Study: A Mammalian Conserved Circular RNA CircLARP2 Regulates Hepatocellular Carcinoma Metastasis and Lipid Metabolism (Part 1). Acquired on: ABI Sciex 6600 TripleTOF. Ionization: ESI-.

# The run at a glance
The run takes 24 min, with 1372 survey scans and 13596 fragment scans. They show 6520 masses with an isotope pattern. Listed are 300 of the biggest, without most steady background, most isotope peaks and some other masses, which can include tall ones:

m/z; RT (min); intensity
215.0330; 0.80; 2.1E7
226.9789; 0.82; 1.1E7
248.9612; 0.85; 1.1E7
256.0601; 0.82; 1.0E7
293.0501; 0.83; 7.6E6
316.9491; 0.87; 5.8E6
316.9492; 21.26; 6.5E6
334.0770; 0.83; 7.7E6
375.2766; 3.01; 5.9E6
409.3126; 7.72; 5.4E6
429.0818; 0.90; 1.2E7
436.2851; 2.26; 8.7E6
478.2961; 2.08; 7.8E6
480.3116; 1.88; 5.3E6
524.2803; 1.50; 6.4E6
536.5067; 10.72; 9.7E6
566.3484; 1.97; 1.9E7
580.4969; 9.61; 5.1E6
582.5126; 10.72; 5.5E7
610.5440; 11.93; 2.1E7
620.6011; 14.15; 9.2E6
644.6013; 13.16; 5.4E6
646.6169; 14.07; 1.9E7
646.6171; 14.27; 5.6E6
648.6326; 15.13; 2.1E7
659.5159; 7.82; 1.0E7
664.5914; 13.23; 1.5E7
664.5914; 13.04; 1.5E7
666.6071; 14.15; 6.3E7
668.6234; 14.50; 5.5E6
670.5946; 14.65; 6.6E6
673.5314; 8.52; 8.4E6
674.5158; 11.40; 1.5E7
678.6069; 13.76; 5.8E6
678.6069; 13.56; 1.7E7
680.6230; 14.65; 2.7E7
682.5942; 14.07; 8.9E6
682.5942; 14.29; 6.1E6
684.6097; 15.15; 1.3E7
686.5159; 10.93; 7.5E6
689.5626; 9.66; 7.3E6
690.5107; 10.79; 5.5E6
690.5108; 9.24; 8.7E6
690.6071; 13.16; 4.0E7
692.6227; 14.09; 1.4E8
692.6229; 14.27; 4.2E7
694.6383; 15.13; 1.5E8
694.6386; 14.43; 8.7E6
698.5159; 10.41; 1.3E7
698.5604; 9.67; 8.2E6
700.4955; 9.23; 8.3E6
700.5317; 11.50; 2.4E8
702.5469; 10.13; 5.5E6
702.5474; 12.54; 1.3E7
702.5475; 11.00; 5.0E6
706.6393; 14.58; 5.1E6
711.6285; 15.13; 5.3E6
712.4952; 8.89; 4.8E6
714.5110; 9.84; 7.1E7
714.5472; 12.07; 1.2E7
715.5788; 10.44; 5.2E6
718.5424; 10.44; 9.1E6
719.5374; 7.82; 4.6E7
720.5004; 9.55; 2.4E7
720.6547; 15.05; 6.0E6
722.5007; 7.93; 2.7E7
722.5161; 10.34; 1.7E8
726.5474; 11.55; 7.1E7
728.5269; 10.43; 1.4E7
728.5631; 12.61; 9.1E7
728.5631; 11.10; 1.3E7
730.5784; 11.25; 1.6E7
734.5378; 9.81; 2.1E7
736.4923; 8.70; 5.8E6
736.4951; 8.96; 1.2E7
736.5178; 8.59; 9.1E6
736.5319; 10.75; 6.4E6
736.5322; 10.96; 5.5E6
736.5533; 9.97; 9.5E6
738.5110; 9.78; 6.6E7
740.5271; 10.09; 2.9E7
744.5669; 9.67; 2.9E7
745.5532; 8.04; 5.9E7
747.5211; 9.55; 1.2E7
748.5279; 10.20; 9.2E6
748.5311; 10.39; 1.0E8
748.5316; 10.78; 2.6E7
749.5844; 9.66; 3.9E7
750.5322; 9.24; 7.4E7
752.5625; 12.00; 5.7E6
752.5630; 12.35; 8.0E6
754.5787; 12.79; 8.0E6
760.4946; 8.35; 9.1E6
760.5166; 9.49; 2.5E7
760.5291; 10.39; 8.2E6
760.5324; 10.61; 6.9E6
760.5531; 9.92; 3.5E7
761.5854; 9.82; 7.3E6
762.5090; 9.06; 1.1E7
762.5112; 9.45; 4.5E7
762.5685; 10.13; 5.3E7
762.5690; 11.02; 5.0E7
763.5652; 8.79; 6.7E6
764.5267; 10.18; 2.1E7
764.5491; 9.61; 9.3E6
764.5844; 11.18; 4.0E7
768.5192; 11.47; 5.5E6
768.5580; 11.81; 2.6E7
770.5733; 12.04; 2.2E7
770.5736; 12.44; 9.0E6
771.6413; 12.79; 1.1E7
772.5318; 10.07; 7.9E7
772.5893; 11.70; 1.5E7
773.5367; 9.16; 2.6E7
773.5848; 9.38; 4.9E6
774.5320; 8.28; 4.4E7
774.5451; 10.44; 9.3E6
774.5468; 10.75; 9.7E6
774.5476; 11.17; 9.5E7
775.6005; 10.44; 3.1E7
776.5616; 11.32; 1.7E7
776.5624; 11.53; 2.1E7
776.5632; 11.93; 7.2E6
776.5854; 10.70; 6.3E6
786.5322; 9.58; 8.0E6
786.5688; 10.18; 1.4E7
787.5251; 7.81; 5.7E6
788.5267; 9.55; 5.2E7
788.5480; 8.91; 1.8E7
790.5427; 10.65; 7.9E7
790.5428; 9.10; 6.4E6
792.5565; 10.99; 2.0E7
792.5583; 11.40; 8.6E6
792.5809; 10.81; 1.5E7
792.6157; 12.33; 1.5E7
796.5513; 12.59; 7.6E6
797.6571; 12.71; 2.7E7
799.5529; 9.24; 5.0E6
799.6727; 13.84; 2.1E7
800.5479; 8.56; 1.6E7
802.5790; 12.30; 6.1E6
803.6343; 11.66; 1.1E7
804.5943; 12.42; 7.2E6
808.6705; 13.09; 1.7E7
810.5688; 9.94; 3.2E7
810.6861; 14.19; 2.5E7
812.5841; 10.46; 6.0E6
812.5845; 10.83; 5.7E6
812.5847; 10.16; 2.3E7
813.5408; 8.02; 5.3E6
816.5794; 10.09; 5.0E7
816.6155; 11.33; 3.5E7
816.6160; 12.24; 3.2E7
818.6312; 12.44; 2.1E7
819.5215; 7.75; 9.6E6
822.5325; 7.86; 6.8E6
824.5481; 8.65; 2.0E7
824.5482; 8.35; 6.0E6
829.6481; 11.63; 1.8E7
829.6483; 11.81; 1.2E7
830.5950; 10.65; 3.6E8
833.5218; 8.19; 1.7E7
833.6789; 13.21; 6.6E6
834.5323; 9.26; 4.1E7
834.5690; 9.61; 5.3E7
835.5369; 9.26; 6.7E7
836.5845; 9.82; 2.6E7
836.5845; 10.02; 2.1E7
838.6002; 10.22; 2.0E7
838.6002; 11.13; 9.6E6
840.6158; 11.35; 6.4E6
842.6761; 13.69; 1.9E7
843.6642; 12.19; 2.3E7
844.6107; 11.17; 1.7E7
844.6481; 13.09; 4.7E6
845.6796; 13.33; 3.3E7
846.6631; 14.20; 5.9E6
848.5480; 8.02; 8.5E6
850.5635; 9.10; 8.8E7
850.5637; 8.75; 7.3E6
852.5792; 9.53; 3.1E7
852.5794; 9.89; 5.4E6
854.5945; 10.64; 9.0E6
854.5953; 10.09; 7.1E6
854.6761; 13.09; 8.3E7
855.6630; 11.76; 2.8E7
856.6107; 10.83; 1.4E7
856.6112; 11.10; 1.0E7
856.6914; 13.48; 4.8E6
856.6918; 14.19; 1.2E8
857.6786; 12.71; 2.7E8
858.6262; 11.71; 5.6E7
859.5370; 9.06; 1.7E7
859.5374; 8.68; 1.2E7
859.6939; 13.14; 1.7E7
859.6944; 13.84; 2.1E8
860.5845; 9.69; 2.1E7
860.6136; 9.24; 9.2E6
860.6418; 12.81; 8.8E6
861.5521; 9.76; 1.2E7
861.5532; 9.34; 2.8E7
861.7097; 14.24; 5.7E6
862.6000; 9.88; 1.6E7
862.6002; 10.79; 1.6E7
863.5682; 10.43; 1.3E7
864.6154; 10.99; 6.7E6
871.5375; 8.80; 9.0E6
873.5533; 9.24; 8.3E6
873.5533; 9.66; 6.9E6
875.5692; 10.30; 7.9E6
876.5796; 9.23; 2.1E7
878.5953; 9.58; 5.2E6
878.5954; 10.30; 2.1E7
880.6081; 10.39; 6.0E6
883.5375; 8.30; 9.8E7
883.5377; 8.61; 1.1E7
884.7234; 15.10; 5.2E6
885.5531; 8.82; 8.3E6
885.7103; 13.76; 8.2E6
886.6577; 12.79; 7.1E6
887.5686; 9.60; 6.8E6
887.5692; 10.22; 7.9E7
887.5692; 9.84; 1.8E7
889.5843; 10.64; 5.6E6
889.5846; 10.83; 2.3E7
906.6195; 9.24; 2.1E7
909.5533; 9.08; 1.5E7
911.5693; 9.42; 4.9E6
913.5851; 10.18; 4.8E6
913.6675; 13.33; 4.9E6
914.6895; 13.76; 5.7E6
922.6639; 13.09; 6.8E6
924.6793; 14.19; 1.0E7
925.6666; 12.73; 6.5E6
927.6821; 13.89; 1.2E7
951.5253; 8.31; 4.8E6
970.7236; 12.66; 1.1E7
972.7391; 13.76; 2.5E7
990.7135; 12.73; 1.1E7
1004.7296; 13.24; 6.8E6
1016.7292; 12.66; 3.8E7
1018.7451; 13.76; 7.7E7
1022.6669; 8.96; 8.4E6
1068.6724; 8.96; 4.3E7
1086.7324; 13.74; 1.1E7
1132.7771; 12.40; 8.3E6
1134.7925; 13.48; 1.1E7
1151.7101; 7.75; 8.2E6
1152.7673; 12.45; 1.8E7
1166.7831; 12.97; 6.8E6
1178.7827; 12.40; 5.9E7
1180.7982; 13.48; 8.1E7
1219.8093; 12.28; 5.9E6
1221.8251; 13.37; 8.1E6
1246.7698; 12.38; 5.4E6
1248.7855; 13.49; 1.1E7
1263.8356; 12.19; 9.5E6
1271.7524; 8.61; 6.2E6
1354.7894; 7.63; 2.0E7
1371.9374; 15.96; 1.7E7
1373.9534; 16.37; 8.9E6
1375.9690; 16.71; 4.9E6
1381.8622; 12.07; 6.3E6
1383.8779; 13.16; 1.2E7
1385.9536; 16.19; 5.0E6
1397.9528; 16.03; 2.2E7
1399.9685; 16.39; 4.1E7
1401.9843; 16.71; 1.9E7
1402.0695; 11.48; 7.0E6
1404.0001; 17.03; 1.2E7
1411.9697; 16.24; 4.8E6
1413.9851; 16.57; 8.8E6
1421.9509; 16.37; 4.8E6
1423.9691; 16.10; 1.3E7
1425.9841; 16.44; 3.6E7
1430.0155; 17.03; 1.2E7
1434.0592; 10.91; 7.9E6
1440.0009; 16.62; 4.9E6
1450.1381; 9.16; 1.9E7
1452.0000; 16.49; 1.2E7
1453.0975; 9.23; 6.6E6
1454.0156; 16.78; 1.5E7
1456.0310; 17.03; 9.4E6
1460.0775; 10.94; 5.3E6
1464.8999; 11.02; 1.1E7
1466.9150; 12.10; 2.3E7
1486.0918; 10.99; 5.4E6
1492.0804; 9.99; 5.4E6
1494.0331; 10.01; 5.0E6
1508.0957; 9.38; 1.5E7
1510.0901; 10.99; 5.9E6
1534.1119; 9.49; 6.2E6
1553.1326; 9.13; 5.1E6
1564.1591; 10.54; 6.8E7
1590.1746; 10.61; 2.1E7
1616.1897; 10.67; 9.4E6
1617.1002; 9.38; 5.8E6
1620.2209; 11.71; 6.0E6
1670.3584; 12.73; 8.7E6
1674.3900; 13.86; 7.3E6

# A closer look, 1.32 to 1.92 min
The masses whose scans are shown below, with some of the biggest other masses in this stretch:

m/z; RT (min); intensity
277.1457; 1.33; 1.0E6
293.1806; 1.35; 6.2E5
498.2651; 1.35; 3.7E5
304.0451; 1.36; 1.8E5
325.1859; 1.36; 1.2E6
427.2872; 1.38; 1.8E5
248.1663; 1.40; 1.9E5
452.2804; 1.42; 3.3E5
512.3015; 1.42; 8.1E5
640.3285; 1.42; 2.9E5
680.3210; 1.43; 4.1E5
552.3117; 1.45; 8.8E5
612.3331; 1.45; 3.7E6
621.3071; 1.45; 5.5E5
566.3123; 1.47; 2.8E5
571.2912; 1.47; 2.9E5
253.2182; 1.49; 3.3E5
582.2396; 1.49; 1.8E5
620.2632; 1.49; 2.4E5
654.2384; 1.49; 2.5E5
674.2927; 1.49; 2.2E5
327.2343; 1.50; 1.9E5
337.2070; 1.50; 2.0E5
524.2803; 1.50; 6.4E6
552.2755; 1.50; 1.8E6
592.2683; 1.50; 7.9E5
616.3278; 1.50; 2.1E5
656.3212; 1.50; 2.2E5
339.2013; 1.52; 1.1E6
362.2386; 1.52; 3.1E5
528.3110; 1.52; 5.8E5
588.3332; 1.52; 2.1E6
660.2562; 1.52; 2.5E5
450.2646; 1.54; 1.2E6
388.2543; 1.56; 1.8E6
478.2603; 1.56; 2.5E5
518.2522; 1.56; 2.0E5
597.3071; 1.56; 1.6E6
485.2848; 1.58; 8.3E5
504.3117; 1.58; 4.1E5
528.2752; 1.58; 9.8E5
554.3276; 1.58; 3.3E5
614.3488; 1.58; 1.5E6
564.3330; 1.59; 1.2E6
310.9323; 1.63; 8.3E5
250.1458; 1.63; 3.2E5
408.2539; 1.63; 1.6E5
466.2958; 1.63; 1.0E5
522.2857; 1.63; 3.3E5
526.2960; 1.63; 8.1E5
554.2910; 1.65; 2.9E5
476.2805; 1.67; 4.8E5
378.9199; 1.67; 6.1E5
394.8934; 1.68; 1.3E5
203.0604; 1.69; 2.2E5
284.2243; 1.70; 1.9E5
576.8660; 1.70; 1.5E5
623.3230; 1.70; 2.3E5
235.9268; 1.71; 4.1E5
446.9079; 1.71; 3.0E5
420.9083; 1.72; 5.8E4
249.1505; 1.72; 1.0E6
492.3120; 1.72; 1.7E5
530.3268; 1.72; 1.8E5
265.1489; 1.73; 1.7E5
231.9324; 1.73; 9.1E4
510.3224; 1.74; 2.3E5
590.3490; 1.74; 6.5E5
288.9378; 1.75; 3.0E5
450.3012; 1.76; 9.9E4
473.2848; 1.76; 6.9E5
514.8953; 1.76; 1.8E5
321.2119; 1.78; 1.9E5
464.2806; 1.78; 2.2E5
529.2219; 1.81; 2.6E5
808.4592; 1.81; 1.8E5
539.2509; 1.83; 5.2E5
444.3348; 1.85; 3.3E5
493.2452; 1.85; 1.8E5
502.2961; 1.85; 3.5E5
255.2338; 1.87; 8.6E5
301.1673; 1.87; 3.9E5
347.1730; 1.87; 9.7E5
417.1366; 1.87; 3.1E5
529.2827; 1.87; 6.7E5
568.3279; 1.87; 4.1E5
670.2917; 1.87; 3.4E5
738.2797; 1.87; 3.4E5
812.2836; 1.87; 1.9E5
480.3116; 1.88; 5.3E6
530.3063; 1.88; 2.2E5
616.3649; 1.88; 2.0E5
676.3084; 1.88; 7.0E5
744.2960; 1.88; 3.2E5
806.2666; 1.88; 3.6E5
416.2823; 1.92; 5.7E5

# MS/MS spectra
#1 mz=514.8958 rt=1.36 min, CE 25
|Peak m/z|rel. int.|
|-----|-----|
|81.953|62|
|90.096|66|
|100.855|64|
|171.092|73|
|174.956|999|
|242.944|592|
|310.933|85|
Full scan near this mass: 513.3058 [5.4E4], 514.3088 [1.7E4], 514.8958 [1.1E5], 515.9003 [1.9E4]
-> Reads as inorganic or metal-containing ion. Estimated probability 0.80.

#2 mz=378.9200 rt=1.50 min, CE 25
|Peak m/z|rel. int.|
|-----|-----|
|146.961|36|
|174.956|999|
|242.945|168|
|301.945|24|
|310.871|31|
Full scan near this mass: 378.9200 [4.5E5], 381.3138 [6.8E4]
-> Reads as inorganic or metal-containing ion. Estimated probability 0.80.

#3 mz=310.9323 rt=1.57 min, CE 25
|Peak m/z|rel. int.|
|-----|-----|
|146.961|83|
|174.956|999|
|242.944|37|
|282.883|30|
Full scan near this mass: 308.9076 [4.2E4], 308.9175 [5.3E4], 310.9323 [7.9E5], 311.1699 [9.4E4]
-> Reads as inorganic or metal-containing ion. Estimated probability 0.80.

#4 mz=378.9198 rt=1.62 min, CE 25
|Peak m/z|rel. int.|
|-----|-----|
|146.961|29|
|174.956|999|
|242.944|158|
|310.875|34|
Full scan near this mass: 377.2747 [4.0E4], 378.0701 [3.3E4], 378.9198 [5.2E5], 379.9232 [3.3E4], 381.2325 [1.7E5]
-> Reads as inorganic or metal-containing ion. Estimated probability 0.80.

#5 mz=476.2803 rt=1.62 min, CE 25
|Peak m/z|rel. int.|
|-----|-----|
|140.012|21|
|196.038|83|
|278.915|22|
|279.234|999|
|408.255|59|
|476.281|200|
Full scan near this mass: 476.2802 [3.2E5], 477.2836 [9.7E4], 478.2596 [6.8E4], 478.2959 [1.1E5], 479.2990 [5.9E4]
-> Fragments are those of a lysophosphatidylethanolamine. Mass fits LPE 18:2, C23H44NO7P, as [M-H]-. Double-bond position and branching are not determined.
Fragment ions: 476.281 C23H43NO7P- precursor; 279.234 C18H31O2-; 196.038 C5H11NO5P-

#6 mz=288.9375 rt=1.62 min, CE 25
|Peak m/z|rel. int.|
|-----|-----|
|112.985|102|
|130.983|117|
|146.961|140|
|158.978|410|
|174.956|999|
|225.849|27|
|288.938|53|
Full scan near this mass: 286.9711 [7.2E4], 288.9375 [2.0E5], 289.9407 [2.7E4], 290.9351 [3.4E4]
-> Reads as inorganic or metal-containing ion. Estimated probability 0.80.

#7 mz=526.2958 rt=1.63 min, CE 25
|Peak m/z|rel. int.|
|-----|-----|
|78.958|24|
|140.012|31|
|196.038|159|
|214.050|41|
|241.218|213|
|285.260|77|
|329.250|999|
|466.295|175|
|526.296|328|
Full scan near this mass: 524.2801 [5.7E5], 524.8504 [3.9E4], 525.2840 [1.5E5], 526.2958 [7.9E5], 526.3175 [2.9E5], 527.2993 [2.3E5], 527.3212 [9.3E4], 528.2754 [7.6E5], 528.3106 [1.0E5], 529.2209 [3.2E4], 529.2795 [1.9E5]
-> lysophosphatidylethanolamine; LPE 22:5; C27H46NO7P; [M-H]-.
Fragment ions: 526.296 C27H45NO7P- precursor; 329.250 C22H33O2-; 285.260 C21H33-; 241.218 C15H29O2-; 214.050 C5H13NO6P-; 196.038 C5H11NO5P-

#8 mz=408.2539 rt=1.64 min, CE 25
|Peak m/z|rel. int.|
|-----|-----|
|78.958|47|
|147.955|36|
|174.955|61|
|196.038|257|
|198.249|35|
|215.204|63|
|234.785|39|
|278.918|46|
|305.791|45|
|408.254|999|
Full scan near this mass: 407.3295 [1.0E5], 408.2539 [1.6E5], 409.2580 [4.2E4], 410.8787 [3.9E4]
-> Formula candidates: C19H39NO6P-, score 0.27.

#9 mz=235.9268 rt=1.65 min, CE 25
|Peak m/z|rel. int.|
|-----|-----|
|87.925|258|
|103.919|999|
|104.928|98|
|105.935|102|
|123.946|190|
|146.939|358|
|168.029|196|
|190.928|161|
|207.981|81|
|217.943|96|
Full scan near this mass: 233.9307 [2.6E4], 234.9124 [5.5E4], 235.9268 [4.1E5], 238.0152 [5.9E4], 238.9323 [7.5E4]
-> Reads as inorganic or metal-containing ion. Estimated probability 0.80.

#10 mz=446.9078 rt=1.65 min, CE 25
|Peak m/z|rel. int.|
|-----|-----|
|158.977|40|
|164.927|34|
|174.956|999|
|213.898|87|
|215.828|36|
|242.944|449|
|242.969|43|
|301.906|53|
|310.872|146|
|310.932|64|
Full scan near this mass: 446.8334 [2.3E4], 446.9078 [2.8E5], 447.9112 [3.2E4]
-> Reads as inorganic or metal-containing ion. Estimated probability 0.80.

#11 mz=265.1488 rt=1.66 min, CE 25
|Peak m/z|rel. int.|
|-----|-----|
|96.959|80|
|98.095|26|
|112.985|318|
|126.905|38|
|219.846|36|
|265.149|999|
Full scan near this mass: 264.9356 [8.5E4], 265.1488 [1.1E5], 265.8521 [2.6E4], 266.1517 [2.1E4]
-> Best ion formula, uncertain: C12H25O4S-.

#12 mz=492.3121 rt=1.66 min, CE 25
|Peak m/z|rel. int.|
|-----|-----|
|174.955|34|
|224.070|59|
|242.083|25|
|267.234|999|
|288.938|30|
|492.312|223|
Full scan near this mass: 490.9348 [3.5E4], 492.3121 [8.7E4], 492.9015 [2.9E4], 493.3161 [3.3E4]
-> Likely formula C24H48NO7P ([M-H]-, ion C24H47NO7P-). Estimated probability 0.73. Class: Glycerophospholipids.
Fragment ions: 492.312 C24H47NO7P- precursor; 267.234 C17H31O2-; 224.070 C7H15NO5P-
Chance of each structure for C24H48NO7P [M-H]-: 10% CCCCCCCC=CCCCCCCCC(=O)OCC(O)COP(=O)(O)OCCN(C)C (in silico); 5% CCCCCCC1CC1CCCCCCCC(=O)OCC(O)COP(=O)(O)OCCN(C)C (in silico); 85% something else

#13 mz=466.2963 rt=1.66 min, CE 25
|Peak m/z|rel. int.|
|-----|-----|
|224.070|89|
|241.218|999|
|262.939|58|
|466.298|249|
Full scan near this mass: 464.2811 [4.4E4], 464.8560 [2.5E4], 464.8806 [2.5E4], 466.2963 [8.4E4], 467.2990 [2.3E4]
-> Best ion formula, uncertain: C22H45NO7P-. Estimated probability 0.83.
Fragment ions: 466.298 C22H45NO7P- precursor; 241.218 C15H29O2-; 224.070 C7H15NO5P-

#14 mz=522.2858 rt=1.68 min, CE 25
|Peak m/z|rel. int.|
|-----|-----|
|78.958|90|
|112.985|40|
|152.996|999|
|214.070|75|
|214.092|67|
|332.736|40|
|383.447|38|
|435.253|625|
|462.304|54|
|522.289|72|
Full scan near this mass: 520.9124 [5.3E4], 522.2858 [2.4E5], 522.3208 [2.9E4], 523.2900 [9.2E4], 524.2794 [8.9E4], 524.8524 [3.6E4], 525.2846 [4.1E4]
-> Elutes with scan 5, and together they fit one molecule, C23H44NO7P, as [M-H]- there and [M+HCOO]- here. The ion is then C24H45NO9P-.
Fragment ions: 522.289 C24H45NO9P- precursor; 435.253 C21H40O7P- (loss of C3H5NO2); 152.996 C3H6O5P-; 78.958 O3P-

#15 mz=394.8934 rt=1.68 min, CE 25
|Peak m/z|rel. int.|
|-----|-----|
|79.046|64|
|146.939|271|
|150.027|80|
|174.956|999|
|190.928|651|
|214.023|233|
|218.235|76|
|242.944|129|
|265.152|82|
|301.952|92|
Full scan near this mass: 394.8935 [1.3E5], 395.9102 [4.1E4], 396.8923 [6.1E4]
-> Reads as inorganic or metal-containing ion. Estimated probability 0.80.

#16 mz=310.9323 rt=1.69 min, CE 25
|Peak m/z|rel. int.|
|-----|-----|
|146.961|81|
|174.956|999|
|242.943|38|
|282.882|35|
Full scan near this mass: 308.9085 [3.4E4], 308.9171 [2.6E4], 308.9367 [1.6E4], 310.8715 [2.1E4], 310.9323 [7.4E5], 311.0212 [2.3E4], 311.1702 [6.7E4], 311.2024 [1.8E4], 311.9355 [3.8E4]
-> Reads as inorganic or metal-containing ion. Estimated probability 0.80.

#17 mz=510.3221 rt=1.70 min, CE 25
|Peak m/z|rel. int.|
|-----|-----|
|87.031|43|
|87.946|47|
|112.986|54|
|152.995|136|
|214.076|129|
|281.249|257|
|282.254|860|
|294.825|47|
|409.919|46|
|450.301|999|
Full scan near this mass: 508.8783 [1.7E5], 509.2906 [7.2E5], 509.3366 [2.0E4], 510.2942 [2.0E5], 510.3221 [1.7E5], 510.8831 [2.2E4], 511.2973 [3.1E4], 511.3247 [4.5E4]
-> A weak lead: LPC O-15:1, C23H48NO6P, [M+HCOO]-. Estimated probability 0.53. The spectrum may be mixed.
Fragment ions: 450.301 C22H45NO6P- (loss of C2H4O2); 281.249 C18H33O2-; 214.076 C10H15O3P-•; 152.995 C3H6O5P-

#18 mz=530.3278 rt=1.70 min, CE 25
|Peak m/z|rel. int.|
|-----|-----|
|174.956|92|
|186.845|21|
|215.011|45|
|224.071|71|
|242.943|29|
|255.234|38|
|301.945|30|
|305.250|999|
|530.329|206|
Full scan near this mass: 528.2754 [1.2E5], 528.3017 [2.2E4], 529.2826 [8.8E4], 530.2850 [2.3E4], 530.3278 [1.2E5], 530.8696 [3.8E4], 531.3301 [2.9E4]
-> Likely formula C27H50NO7P ([M-H]-, ion C27H49NO7P-). Estimated probability 0.94. Class: Glycerophospholipids.
Fragment ions: 530.329 C27H49NO7P- precursor; 305.250 C20H33O2-; 224.071 C7H15NO5P-
Chance of each structure for C27H50NO7P [M-H]-: 12% CCCCCCCCC=CCC=CCC=CCCCC(=O)OCC(O)COP(=O)(O)OCCN(C)C (in silico); 88% something else

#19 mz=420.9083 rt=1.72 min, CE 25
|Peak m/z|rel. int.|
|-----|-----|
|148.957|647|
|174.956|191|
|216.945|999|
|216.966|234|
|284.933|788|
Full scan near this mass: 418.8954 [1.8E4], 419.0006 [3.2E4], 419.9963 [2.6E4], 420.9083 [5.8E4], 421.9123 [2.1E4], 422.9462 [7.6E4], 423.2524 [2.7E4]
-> Reads as inorganic or metal-containing ion. Estimated probability 0.80.

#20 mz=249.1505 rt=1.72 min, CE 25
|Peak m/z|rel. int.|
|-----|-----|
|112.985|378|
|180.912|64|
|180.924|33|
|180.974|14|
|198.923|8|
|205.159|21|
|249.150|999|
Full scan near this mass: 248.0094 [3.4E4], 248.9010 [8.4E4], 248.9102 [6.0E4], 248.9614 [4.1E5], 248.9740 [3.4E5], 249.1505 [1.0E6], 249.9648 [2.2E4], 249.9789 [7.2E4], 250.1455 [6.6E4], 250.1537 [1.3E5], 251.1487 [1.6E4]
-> Best ion formula, uncertain: C15H21O3-. This spectrum alone may not be enough to confirm it.

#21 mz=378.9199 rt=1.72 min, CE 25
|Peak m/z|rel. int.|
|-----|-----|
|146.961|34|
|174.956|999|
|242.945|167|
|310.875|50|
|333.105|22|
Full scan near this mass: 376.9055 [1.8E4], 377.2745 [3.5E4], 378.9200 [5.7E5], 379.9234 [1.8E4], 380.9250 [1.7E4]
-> Reads as inorganic or metal-containing ion. Estimated probability 0.80.

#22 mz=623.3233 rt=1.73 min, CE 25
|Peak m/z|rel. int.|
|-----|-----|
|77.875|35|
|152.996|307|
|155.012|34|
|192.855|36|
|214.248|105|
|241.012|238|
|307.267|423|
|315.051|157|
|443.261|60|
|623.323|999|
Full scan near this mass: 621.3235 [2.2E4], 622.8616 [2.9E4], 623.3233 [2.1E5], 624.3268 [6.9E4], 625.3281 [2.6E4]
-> Lipid: LPI 20:2 (C29H53O12P, [M-H]-).
Fragment ions: 623.323 C29H52O12P- precursor; 241.012 C6H10O8P-; 155.012 C3H8O5P-; 152.996 C3H6O5P-

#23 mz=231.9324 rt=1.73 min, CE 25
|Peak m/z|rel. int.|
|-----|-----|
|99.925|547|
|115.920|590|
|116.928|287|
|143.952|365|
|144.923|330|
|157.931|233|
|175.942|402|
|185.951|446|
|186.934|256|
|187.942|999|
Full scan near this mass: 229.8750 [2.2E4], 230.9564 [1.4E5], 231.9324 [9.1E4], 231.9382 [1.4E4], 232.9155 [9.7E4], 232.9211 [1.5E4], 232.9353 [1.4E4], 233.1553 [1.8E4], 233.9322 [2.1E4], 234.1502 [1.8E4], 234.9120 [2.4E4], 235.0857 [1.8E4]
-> Reads as inorganic or metal-containing ion. Estimated probability 0.80.

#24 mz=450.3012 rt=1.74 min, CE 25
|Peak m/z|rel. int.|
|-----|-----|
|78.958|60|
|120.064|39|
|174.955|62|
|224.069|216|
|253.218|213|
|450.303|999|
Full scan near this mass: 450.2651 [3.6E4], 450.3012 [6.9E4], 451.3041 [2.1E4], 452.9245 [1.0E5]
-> Formula candidates: C22H45NO6P-, score 0.36.

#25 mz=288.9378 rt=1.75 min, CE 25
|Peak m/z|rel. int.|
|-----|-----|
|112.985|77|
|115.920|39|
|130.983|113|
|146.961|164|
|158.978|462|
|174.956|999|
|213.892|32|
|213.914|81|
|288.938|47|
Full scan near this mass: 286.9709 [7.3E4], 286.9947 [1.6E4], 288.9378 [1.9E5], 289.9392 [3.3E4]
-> Reads as inorganic or metal-containing ion. Estimated probability 0.80.

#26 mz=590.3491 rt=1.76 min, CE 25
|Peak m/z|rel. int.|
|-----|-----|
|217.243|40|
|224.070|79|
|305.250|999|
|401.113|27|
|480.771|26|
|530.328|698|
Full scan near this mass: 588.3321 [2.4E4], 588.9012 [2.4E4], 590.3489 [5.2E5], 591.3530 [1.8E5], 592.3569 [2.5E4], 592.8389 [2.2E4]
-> lysophosphatidylcholine; LPC 20:3; C28H52NO7P; [M+HCOO]-. Double-bond position and branching are not determined.
Fragment ions: 530.328 C27H49NO7P- (loss of C2H4O2); 305.250 C20H33O2-; 224.070 C7H15NO5P-

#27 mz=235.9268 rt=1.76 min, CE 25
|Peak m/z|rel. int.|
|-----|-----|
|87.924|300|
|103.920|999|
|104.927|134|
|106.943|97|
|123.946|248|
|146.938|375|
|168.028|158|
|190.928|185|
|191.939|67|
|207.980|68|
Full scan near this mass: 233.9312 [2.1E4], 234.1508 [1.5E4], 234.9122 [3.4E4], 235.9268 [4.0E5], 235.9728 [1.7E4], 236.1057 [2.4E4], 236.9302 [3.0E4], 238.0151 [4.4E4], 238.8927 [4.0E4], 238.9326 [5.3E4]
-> Reads as inorganic or metal-containing ion. Estimated probability 0.80.

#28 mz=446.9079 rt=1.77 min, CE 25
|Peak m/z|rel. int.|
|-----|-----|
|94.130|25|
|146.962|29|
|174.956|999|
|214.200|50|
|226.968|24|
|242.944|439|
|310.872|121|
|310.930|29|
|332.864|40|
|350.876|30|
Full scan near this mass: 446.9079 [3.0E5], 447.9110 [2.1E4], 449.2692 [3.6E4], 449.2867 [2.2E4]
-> Reads as inorganic or metal-containing ion. Estimated probability 0.80.

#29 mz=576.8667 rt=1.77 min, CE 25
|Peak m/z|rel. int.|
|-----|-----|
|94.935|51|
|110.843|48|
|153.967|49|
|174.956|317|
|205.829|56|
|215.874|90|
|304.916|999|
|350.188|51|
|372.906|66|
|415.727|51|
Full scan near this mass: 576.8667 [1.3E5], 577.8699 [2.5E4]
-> Reads as inorganic or metal-containing ion. Estimated probability 0.80.

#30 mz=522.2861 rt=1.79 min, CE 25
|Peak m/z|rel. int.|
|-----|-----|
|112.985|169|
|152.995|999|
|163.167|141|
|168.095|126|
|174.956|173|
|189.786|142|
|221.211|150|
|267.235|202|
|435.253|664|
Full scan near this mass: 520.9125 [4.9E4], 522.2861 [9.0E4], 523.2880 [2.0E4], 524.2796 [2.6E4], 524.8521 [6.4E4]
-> Elutes with scan 5, and together they fit one molecule, C23H44NO7P, as [M-H]- there and [M+HCOO]- here. That would make the ion C24H45NO9P-.

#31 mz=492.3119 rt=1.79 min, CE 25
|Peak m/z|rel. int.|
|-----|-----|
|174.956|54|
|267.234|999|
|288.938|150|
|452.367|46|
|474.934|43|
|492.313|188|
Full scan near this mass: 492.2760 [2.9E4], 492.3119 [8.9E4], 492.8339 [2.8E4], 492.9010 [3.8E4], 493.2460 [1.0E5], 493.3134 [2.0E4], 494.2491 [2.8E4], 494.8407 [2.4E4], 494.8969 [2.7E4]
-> Best ion formula, uncertain: C24H47NO7P-. This scan alone may not settle the call. Estimated probability 0.72.
Fragment ions: 492.313 C24H47NO7P- precursor; 267.234 C17H31O2-
Chance of each structure for C24H48NO7P [M-H]-: 6% CCCCCCCC=CCCCCCCCC(=O)OCC(O)COP(=O)(O)OCCN(C)C (in silico); 3% CCCCCCC1CC1CCCCCCCC(=O)OCC(O)COP(=O)(O)OCCN(C)C (in silico); 91% something else

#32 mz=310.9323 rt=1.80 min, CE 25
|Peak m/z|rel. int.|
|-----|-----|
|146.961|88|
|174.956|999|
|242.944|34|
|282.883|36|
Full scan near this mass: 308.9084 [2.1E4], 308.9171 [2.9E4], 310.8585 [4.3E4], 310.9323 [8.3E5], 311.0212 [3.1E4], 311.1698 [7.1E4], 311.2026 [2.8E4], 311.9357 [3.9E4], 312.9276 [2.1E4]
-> Reads as inorganic or metal-containing ion. Estimated probability 0.80.

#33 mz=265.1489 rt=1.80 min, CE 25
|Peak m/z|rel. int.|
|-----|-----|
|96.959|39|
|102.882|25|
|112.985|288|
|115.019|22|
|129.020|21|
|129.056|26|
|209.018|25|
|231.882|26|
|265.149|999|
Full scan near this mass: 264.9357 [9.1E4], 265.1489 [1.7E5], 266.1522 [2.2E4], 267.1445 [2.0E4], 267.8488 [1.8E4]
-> Reads as inorganic or metal-containing ion. Estimated probability 0.80.

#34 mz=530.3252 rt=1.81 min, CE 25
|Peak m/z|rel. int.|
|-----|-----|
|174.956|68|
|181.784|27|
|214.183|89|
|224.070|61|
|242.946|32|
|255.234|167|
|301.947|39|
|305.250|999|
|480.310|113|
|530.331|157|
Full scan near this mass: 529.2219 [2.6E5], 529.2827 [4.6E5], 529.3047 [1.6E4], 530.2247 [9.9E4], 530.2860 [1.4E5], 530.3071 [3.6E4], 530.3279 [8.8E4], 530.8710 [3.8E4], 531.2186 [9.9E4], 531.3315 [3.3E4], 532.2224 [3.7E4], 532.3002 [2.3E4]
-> Comes out with scan 26, which has this ion among its fragments, so it may be a piece formed before the scan. Without that clue: Likely formula C27H50NO7P ([M-H]-, ion C27H49NO7P-). Estimated probability 0.92. The spectrum may be mixed.
Fragment ions: 530.331 C27H49NO7P- precursor; 480.310 C23H47NO7P- (loss of C4H2); 305.250 C20H33O2-; 255.234 C16H31O2-; 224.070 C7H15NO5P-
Chance of each structure for C27H50NO7P [M-H]-: 12% CCCCCCCCC=CCC=CCC=CCCCC(=O)OCC(O)COP(=O)(O)OCCN(C)C (in silico); 88% something else

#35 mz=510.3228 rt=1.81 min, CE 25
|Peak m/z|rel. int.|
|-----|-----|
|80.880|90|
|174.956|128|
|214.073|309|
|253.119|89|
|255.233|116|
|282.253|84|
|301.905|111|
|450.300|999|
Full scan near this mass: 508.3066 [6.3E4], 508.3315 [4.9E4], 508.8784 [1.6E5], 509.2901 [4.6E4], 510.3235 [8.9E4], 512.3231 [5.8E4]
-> Best ion formula, uncertain: C24H49NO8P-. This scan alone may not settle the call. Estimated probability 0.72.
Fragment ions: 450.300 C22H45NO6P- (loss of C2H4O2); 214.073 C9H12NO5-

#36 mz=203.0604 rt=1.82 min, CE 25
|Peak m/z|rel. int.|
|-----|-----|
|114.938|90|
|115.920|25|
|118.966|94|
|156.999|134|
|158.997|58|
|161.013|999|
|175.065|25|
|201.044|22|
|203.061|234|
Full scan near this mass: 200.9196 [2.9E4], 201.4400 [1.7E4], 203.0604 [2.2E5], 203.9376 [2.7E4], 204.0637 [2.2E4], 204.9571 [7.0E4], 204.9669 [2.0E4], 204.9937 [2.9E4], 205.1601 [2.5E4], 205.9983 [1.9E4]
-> Mass differences fit C3H6 to 161.013. Formula candidates: C7H12N2O3P-, score 0.09.

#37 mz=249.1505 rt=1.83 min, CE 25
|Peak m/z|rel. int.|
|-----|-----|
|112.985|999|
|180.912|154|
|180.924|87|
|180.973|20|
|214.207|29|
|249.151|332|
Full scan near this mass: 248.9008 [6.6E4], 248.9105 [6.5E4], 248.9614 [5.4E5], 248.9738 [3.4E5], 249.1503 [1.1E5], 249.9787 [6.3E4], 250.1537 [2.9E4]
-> Best ion formula, uncertain: C15H21O3-. This spectrum alone may not be enough to confirm it. The spectrum may be mixed.

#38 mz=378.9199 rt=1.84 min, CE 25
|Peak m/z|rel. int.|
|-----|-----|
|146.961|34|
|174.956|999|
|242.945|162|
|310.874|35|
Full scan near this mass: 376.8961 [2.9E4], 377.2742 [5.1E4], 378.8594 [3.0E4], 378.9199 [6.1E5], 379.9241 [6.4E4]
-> Reads as inorganic or metal-containing ion. Estimated probability 0.80.

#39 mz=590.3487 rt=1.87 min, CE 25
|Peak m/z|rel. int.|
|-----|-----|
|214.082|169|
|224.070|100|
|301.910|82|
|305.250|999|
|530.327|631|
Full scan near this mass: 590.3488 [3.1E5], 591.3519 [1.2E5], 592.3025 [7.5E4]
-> Lipid: LPC 20:3 (C28H52NO7P, [M+HCOO]-). The chain is known only by its carbons and double bonds.
Fragment ions: 530.327 C27H49NO7P- (loss of C2H4O2); 305.250 C20H33O2-; 224.070 C7H15NO5P-

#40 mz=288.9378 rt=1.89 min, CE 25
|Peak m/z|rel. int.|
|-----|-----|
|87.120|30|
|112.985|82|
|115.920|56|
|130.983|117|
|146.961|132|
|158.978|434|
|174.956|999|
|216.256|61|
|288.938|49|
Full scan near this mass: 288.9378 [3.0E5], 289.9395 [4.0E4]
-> Reads as inorganic or metal-containing ion. Estimated probability 0.80.

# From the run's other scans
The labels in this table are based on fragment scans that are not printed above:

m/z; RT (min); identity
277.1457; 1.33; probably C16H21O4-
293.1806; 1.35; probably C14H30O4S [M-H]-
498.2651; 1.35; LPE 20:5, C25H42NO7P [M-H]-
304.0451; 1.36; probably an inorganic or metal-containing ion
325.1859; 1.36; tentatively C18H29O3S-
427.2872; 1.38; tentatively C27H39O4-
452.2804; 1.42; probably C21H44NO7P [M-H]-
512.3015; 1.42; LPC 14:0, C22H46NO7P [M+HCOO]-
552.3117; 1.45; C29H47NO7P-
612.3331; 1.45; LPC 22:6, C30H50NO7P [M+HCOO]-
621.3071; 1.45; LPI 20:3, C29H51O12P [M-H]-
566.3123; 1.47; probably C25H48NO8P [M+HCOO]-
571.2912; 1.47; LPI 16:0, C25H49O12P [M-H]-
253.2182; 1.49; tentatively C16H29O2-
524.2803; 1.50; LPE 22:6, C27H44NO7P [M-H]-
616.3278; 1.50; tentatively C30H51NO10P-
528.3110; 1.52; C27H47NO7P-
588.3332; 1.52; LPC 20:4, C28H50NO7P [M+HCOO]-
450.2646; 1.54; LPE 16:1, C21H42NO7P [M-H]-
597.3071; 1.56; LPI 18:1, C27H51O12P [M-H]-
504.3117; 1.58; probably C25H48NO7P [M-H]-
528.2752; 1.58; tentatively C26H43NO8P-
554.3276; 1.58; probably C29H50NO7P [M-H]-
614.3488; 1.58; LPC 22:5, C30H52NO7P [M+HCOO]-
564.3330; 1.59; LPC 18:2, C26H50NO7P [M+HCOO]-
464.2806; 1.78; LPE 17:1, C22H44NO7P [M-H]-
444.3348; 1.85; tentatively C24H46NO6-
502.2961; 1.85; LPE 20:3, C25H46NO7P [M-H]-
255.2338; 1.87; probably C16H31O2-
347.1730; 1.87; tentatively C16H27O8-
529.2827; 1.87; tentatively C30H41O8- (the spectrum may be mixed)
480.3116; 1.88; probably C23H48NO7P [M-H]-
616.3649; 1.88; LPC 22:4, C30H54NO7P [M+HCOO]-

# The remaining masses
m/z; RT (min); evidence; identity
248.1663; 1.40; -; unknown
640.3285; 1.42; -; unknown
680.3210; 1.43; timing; probably [M+HCOO+HCOONa]- of the molecule that gives 612.3331 (LPC 22:6)
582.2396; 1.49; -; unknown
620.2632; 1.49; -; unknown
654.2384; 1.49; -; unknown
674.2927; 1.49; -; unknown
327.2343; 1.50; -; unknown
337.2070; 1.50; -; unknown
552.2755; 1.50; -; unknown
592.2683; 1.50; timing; probably [M-H+HCOONa]- of the molecule that gives 524.2803 (LPE 22:6)
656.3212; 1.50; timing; probably [M+HCOO+HCOONa]- of the molecule that gives 588.3332 (LPC 20:4)
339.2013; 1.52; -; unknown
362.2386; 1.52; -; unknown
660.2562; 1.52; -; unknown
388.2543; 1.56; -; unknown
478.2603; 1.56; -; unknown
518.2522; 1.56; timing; probably [M-H+HCOONa]- of the molecule that gives 450.2646 (LPE 16:1)
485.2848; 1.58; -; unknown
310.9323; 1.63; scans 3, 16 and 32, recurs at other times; probably an inorganic or metal-containing ion (perhaps background, or a peak's tail)
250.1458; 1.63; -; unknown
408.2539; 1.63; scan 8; unknown
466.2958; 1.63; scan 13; tentatively C22H45NO7P-
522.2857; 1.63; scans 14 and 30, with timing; probably [M+HCOO]- of the molecule that gives 476.2805 (LPE 18:2)
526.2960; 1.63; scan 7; LPE 22:5, C27H46NO7P [M-H]-
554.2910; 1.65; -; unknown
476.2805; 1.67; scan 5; LPE 18:2, C23H44NO7P [M-H]-
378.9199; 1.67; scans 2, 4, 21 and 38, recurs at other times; probably an inorganic or metal-containing ion (perhaps background, or a peak's tail)
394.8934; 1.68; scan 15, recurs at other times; probably an inorganic or metal-containing ion (perhaps background, or a peak's tail)
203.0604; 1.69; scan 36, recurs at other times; unknown (perhaps background, or a peak's tail)
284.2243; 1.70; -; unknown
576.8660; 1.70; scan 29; probably an inorganic or metal-containing ion
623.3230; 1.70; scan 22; LPI 20:2, C29H53O12P [M-H]-
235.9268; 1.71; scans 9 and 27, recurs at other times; probably an inorganic or metal-containing ion (perhaps background, or a peak's tail)
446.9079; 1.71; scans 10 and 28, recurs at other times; probably an inorganic or metal-containing ion (perhaps background, or a peak's tail)
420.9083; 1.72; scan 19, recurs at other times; probably an inorganic or metal-containing ion (perhaps background, or a peak's tail)
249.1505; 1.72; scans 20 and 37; tentatively C15H21O3-
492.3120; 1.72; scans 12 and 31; probably C24H48NO7P [M-H]-
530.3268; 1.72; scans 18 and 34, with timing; C27H49NO7P-, probably an in-source fragment of the molecule that gives 590.3490 (LPC 20:3)
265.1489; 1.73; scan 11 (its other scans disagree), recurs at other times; tentatively C12H25O4S- (perhaps background, or a peak's tail)
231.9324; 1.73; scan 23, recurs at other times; probably an inorganic or metal-containing ion (perhaps background, or a peak's tail)
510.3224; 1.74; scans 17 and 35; tentatively LPC O-15:1, C23H48NO6P [M+HCOO]- (the spectrum may be mixed)
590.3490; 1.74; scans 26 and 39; LPC 20:3, C28H52NO7P [M+HCOO]-
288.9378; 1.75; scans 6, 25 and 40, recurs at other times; probably an inorganic or metal-containing ion (perhaps background, or a peak's tail)
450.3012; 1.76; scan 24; unknown
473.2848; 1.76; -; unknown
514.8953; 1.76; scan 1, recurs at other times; probably an inorganic or metal-containing ion (perhaps background, or a peak's tail)
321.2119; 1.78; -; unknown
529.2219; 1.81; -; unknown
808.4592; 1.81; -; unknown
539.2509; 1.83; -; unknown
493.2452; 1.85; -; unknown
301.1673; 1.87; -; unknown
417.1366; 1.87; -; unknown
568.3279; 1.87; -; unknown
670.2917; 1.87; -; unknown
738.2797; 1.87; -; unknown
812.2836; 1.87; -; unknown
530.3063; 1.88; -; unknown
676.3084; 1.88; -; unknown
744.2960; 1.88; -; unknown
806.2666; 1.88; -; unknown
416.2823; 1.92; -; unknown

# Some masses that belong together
- At 1.45 min, 2 masses probably come from one molecule, LPC 22:6 (C30H50NO7P): 612.3331 [M+HCOO]- and 680.3210 [M+HCOO+HCOONa]-.
- At 1.50 min, 2 masses probably come from one molecule, LPE 22:6 (C27H44NO7P): 524.2803 [M-H]- and 592.2683 [M-H+HCOONa]-.
- At 1.52 min, 2 masses probably come from one molecule, LPC 20:4 (C28H50NO7P): 588.3332 [M+HCOO]- and 656.3212 [M+HCOO+HCOONa]-.
- At 1.54 min, 2 masses probably come from one molecule, LPE 16:1 (C21H42NO7P): 450.2646 [M-H]- and 518.2522 [M-H+HCOONa]-.
- At 1.67 min, 2 masses probably come from one molecule, LPE 18:2 (C23H44NO7P): 476.2805 [M-H]- and 522.2857 [M+HCOO]-.
- At 1.74 min, 2 masses probably come from one molecule, LPC 20:3 (C28H52NO7P): 590.3490 [M+HCOO]- and 530.3268 fragment.